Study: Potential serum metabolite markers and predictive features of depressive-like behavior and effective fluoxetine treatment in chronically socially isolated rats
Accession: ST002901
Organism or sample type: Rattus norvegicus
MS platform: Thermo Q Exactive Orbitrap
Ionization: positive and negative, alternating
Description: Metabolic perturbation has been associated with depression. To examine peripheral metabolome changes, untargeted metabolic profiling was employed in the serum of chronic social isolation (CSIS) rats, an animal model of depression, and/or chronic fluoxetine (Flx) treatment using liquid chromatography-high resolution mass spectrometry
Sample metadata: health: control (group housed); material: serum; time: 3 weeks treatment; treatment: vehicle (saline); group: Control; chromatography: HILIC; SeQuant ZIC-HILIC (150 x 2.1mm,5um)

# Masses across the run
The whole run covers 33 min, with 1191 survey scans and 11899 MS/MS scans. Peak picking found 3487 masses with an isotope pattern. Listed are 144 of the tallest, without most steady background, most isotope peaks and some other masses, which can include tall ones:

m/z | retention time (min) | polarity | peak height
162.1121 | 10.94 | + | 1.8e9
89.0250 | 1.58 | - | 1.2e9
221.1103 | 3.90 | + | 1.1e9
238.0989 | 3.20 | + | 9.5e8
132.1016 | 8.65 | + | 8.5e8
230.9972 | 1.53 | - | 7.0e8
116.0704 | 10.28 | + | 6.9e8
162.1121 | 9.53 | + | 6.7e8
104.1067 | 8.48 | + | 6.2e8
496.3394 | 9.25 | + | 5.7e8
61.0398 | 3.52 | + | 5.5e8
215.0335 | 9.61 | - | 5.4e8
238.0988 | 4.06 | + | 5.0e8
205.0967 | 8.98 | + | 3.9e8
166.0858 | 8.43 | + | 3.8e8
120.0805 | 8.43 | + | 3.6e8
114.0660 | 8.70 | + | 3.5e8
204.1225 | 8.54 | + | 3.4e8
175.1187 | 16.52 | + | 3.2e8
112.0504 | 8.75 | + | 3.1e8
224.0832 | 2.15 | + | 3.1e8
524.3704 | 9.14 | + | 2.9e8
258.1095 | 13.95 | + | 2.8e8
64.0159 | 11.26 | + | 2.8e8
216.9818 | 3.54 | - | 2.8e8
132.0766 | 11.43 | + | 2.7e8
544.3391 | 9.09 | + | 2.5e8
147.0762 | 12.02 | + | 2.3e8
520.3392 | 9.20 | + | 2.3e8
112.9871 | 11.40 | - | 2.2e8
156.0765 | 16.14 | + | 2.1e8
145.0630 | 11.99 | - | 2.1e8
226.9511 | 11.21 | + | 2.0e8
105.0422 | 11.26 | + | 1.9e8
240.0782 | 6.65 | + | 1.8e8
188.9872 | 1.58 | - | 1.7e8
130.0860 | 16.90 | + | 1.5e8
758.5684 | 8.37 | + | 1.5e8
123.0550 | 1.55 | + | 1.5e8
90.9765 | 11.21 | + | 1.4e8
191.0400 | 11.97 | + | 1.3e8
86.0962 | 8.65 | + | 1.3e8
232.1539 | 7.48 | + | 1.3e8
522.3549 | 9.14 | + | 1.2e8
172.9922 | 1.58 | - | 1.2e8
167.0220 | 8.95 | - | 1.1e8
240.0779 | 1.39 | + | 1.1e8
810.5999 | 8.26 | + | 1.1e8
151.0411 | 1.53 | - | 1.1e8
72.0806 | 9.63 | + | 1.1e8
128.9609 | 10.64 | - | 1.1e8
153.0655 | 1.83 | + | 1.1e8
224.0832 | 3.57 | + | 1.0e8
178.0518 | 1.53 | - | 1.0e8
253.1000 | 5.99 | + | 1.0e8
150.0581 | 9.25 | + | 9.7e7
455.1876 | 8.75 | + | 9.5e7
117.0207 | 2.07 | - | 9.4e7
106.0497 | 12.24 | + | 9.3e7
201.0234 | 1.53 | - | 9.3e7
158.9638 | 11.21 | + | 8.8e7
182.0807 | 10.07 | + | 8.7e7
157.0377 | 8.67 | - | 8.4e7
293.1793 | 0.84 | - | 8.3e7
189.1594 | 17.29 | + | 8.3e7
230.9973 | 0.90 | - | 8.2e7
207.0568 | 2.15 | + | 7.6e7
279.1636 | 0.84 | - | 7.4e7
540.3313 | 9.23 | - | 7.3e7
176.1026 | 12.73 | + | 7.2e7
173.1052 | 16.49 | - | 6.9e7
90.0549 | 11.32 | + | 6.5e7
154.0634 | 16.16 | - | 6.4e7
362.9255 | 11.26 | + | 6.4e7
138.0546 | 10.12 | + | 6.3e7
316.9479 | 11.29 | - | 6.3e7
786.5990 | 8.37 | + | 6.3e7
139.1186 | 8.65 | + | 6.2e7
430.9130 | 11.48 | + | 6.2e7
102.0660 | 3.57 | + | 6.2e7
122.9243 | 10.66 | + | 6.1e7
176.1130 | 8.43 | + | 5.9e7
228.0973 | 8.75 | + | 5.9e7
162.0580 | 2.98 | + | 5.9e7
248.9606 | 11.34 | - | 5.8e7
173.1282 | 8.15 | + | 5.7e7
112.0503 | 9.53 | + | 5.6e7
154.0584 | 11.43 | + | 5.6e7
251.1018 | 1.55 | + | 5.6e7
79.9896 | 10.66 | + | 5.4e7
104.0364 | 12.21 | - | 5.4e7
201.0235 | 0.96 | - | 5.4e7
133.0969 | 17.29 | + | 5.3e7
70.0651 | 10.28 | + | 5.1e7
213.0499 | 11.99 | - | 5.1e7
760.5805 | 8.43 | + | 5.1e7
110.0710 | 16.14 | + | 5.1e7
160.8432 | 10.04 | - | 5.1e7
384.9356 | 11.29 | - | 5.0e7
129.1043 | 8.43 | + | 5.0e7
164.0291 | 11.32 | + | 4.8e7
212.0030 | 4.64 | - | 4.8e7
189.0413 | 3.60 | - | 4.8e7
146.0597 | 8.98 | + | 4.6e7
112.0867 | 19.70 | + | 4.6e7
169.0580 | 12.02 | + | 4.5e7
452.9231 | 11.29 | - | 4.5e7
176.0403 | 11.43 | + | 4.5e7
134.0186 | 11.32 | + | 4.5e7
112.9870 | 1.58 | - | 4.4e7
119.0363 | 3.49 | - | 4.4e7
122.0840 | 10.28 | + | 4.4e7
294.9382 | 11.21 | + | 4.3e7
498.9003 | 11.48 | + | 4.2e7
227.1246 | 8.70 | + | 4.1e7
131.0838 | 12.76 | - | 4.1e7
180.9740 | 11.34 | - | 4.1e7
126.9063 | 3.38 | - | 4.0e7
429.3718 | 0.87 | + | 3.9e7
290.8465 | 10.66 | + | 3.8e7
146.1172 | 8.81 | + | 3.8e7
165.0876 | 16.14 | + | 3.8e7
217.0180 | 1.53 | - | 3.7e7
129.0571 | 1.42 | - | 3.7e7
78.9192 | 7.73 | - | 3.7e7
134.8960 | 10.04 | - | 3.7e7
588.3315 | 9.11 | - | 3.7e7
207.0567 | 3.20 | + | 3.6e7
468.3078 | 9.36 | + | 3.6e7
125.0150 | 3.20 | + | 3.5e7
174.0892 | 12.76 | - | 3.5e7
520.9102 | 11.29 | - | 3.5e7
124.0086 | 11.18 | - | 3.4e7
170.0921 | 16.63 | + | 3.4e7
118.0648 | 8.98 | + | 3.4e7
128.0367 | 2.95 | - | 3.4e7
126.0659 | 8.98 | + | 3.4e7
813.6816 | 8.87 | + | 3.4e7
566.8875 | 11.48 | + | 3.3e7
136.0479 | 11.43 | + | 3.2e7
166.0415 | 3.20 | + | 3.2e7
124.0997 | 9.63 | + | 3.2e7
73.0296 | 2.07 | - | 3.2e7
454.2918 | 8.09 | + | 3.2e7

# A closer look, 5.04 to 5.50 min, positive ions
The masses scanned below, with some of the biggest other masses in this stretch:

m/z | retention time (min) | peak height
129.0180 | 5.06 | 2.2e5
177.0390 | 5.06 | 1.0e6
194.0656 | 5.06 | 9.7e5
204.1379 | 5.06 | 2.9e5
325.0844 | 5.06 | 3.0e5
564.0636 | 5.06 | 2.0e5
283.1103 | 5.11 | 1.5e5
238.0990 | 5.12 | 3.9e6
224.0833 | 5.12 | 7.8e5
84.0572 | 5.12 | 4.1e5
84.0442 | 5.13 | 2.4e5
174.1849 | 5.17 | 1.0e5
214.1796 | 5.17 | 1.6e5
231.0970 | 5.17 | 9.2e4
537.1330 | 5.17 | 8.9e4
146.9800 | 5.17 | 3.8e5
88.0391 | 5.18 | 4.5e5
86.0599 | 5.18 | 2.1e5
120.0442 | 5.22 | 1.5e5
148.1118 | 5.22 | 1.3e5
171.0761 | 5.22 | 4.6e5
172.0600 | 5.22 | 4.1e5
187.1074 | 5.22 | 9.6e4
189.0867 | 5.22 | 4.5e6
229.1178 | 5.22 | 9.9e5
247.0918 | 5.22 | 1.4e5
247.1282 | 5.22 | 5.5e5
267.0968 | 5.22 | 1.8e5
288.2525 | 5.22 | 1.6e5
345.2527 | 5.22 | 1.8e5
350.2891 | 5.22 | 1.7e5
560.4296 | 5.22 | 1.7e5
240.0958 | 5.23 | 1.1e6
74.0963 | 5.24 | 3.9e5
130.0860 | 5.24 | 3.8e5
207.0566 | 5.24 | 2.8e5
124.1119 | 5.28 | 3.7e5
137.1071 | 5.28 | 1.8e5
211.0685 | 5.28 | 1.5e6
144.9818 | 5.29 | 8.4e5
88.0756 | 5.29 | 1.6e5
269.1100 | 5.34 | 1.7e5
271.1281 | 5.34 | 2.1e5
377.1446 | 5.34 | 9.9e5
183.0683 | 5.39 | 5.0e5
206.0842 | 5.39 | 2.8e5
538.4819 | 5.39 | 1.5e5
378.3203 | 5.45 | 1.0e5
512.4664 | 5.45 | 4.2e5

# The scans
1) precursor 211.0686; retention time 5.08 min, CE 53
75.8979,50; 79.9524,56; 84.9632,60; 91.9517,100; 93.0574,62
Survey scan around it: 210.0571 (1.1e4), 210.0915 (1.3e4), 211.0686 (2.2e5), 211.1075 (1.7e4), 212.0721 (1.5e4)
The ion is C7H12N2NaO4+. This ion alone may not settle the call. Much of the strong signal is not assigned to this ion.

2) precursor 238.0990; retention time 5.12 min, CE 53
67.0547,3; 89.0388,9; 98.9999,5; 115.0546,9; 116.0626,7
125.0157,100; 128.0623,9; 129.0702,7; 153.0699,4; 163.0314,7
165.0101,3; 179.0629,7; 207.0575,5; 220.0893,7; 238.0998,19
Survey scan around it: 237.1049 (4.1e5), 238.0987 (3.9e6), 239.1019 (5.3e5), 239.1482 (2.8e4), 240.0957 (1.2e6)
Level 2: Ketamine | C13H16ClNO | [M+H]+ | CNC1(c2ccccc2Cl)CCCCC1=O.
Peaks: 67.0547 C5H7+ | 89.0388 C7H5+ | 98.9999 C5H4Cl+ | 115.0546 C9H7+ | 125.0157 C7H6Cl+ chlorobenzyl | 129.0702 C10H9+ | 163.0314 C10H8Cl+ | 165.0101 C9H6ClO+ | 238.0998 precursor

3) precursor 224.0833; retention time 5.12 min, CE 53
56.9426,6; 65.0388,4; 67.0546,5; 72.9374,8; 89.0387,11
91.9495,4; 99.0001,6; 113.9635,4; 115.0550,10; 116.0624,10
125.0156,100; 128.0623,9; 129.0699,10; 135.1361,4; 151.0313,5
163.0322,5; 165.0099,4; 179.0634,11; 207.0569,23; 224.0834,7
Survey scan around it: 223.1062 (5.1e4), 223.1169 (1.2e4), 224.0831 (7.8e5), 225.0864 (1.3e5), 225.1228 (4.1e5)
The ion is C12H15ClNO+. Estimated probability 1.00.
Peaks: 67.0546 C5H7+ | 89.0387 C7H5+ | 99.0001 C5H4Cl+ | 115.0550 C9H7+ | 125.0156 C7H6Cl+ | 129.0699 C10H9+ | 151.0313 C9H8Cl+ | 163.0322 C10H8Cl+ | 165.0099 C9H6ClO+ | 179.0634 C11H12Cl+ | 207.0569 C12H12ClO+ | 224.0834 precursor

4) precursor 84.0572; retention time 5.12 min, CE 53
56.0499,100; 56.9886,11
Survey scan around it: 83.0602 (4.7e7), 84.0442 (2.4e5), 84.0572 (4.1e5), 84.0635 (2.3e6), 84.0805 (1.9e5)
Tentative composition C3H6N3+. The spectrum may be mixed.

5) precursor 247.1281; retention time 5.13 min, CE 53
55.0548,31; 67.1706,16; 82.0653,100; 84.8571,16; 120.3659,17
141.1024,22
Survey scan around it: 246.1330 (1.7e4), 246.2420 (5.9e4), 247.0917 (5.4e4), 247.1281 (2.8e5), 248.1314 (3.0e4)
Tentative composition C10H19N2O5+. Estimated probability 0.85. Class: Carboxylic acids and derivatives.
Peaks: 55.0548 C4H7+ | 82.0653 C5H8N+ | 141.1024 C7H13N2O+

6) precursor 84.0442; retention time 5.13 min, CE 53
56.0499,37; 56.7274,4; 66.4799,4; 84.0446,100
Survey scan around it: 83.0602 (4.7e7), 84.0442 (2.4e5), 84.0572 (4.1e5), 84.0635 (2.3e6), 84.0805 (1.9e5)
Ion C4H6NO+, likely [M+H]+ of C4H5NO; structure open. This scan alone may not settle the call. Estimated probability 0.80. The spectrum may be mixed.
Peaks: 56.0499 C3H6N+ | 84.0446 precursor
Chance of each structure for C4H5NO [M+H]+: 0.05 3-methylideneazetidin-2-one, C=C1CNC1=O | 0.03 allyl isocyanate, C=CCN=C=O | 0.03 3-ethenylaziridin-2-one, C=CC1NC1=O | 0.89 something else

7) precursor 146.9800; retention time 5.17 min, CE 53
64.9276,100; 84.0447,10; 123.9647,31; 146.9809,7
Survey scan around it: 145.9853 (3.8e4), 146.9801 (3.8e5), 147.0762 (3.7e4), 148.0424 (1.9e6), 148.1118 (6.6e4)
Reads as inorganic or metal-containing ion. Estimated probability 0.80.

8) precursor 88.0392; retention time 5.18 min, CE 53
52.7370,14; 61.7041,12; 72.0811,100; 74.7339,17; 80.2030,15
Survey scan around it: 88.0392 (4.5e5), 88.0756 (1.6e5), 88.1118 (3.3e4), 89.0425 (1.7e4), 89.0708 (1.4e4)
Tentative composition C3H6NO2+. This scan alone may not settle the call. Much of the strong signal is not assigned to this ion.

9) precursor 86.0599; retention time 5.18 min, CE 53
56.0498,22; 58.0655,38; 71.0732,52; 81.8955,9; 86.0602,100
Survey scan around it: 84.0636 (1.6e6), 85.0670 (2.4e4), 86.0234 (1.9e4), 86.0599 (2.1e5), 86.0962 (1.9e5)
Ion C4H8NO+, likely [M+H]+ of C4H7NO; structure open. The spectrum may be mixed.

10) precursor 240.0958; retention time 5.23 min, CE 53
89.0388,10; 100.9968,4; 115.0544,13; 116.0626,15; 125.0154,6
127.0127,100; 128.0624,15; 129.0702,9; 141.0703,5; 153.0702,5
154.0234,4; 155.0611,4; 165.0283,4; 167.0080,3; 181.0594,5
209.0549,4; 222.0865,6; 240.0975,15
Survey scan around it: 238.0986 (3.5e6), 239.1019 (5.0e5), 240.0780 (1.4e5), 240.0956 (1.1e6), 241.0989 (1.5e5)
The ion is C13H17ClNO+. The selected precursor is its M+2 isotope peak.

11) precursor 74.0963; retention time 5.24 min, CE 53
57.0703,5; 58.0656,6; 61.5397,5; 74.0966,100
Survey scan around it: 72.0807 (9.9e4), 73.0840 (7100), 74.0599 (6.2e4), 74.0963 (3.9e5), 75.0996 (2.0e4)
Ion C4H12N+, likely [M+H]+ of C4H11N; structure open. Estimated probability 0.93. Class: Organonitrogen compounds.
Peaks: 57.0703 C4H9+ | 58.0656 C3H8N+ | 74.0966 precursor
Chance of each structure for C4H11N [M+H]+: 0.18 N-Butylamine, CCCCN | 0.17 Diethylamine, CCNCC | 0.14 Sec-Butylamine, CCC(C)N | 0.03 Isobutylamine, CC(C)CN | 0.03 N,N-Dimethylethylamine, CCN(C)C | 0.45 something else

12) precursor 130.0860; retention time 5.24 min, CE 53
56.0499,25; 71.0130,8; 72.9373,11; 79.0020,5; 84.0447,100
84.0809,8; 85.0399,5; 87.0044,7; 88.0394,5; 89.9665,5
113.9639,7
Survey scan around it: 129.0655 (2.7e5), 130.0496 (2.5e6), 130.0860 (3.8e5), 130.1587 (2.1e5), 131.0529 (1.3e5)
Tentatively Pipecolic acid, O=C(O)C1CCCCN1 (C6H11NO2, [M+H]+). Estimated probability 0.62. The spectrum may be mixed.
Peaks: 56.0499 C3H6N+ | 71.0130 C3H3O2+ | 84.0447 C4H6NO+ | 84.0809 C5H10N+ | 88.0394 C3H6NO2+
Chance of each structure for C6H11NO2 [M+H]+: 0.62 Pipecolic acid, O=C(O)C1CCCCN1 | 0.38 something else

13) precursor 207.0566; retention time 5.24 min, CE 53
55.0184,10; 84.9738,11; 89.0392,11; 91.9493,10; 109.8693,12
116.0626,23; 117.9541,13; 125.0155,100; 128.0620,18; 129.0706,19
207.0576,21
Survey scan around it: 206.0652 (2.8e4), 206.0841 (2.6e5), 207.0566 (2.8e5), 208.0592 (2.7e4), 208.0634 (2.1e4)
Tentative composition C12H12ClO+. Estimated probability 0.85.
Peaks: 55.0184 C3H3O+ | 89.0392 C7H5+ | 116.0626 C9H8+• | 125.0155 C7H6Cl+ | 128.0620 C10H8+• | 129.0706 C10H9+ | 207.0576 precursor

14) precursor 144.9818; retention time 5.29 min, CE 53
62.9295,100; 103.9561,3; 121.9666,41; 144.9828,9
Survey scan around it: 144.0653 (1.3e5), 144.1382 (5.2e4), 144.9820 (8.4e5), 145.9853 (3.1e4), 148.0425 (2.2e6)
Reads as inorganic or metal-containing ion. Estimated probability 0.80.

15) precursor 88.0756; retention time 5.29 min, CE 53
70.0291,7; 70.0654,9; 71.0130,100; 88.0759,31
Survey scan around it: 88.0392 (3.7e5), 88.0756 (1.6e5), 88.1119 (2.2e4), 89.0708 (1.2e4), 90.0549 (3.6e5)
The ion is C4H10NO+. This scan alone may not settle the call. Much of the strong signal is not assigned to this ion. The spectrum may be mixed.

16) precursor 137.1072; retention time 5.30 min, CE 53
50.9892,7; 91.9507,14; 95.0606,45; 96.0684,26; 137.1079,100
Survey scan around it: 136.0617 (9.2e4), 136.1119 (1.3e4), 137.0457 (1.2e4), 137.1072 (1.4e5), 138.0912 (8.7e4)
Ion C8H13N2+, likely [M+H]+ of C8H12N2; structure open. Estimated probability 0.84.
Peaks: 95.0606 C5H7N2+ | 137.1079 precursor

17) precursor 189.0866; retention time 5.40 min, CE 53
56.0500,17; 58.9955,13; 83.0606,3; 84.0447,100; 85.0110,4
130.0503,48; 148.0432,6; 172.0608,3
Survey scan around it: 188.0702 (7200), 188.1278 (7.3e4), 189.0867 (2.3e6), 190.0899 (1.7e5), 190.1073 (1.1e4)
[M+H]+ of Aceglutamide (C7H12N2O4); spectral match. CC(O)=NC(CCC(=N)O)C(=O)O.
Peaks: 56.0500 C3H6N+ | 84.0447 C4H6NO+ | 130.0503 C5H8NO3+ | 172.0608 C7H10NO4+

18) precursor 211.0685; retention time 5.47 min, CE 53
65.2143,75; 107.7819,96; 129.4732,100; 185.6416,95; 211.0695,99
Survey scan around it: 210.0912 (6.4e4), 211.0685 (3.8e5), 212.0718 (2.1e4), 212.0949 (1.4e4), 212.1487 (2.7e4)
Elutes with scan 17, and together they fit one molecule, C7H12N2O4, as [M+H]+ there and [M+Na]+ here. That would make the ion C7H12N2NaO4+.

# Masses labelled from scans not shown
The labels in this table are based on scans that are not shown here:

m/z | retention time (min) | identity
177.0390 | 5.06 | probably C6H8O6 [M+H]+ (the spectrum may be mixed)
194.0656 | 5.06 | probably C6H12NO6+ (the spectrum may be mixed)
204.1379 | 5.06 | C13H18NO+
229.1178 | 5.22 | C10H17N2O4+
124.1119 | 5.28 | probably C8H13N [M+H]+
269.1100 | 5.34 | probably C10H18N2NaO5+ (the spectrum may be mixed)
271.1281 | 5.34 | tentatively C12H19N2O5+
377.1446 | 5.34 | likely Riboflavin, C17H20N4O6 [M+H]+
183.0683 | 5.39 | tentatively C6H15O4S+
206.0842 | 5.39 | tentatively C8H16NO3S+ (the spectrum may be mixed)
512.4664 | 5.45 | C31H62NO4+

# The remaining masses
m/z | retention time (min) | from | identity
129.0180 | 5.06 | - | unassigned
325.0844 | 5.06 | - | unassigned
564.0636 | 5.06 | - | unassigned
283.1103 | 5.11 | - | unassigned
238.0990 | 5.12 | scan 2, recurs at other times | putatively Ketamine, C13H16ClNO [M+H]+ (perhaps background, or a peak's tail)
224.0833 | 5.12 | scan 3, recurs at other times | C12H15ClNO+ (perhaps background, or a peak's tail)
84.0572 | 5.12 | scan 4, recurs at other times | tentatively C3H6N3+ (the spectrum may be mixed) (perhaps background, or a peak's tail)
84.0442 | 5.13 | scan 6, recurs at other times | probably C4H5NO [M+H]+ (the spectrum may be mixed) (perhaps background, or a peak's tail)
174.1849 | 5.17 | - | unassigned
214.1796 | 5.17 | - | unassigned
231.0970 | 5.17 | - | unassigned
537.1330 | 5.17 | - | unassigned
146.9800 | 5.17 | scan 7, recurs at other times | probably an inorganic or metal-containing ion (perhaps background, or a peak's tail)
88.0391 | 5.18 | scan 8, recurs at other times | tentatively C3H6NO2+ (the spectrum may be mixed) (perhaps background, or a peak's tail)
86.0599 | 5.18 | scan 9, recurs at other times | probably C4H7NO [M+H]+ (the spectrum may be mixed) (perhaps background, or a peak's tail)
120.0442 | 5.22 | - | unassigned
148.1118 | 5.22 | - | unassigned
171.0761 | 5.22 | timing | probably [M+H-H2O]+ of the molecule that gives 189.0867 (putatively Aceglutamide)
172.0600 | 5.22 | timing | probably [M+H-NH3]+ of the molecule that gives 189.0867 (putatively Aceglutamide)
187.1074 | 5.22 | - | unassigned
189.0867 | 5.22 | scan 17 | putatively Aceglutamide, C7H12N2O4 [M+H]+
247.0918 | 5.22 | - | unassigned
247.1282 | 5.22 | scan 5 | tentatively C10H19N2O5+
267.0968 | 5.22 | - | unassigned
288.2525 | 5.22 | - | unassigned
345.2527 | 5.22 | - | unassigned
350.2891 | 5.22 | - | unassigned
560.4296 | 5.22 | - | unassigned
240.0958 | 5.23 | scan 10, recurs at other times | perhaps an isotope peak of C13H17ClNO+ (perhaps background, or a peak's tail)
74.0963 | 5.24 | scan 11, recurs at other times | probably C4H11N [M+H]+ (perhaps background, or a peak's tail)
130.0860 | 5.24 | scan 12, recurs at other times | tentatively Pipecolic acid, C6H11NO2 [M+H]+ (the spectrum may be mixed) (perhaps background, or a peak's tail)
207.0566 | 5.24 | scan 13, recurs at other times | tentatively C12H12ClO+ (perhaps background, or a peak's tail)
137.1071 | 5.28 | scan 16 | probably C8H12N2 [M+H]+
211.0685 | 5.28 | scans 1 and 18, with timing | probably [M+Na]+ of the molecule that gives 189.0867 (putatively Aceglutamide)
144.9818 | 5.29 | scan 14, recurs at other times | probably an inorganic or metal-containing ion (perhaps background, or a peak's tail)
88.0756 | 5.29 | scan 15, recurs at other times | probably C4H10NO+ (the spectrum may be mixed) (perhaps background, or a peak's tail)
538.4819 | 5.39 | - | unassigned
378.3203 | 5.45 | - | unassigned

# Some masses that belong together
- At 5.22 min, 4 masses probably come from one molecule, putatively Aceglutamide (C7H12N2O4): 189.0867 [M+H]+, 211.0685 [M+Na]+, 171.0761 [M+H-H2O]+ and 172.0600 [M+H-NH3]+.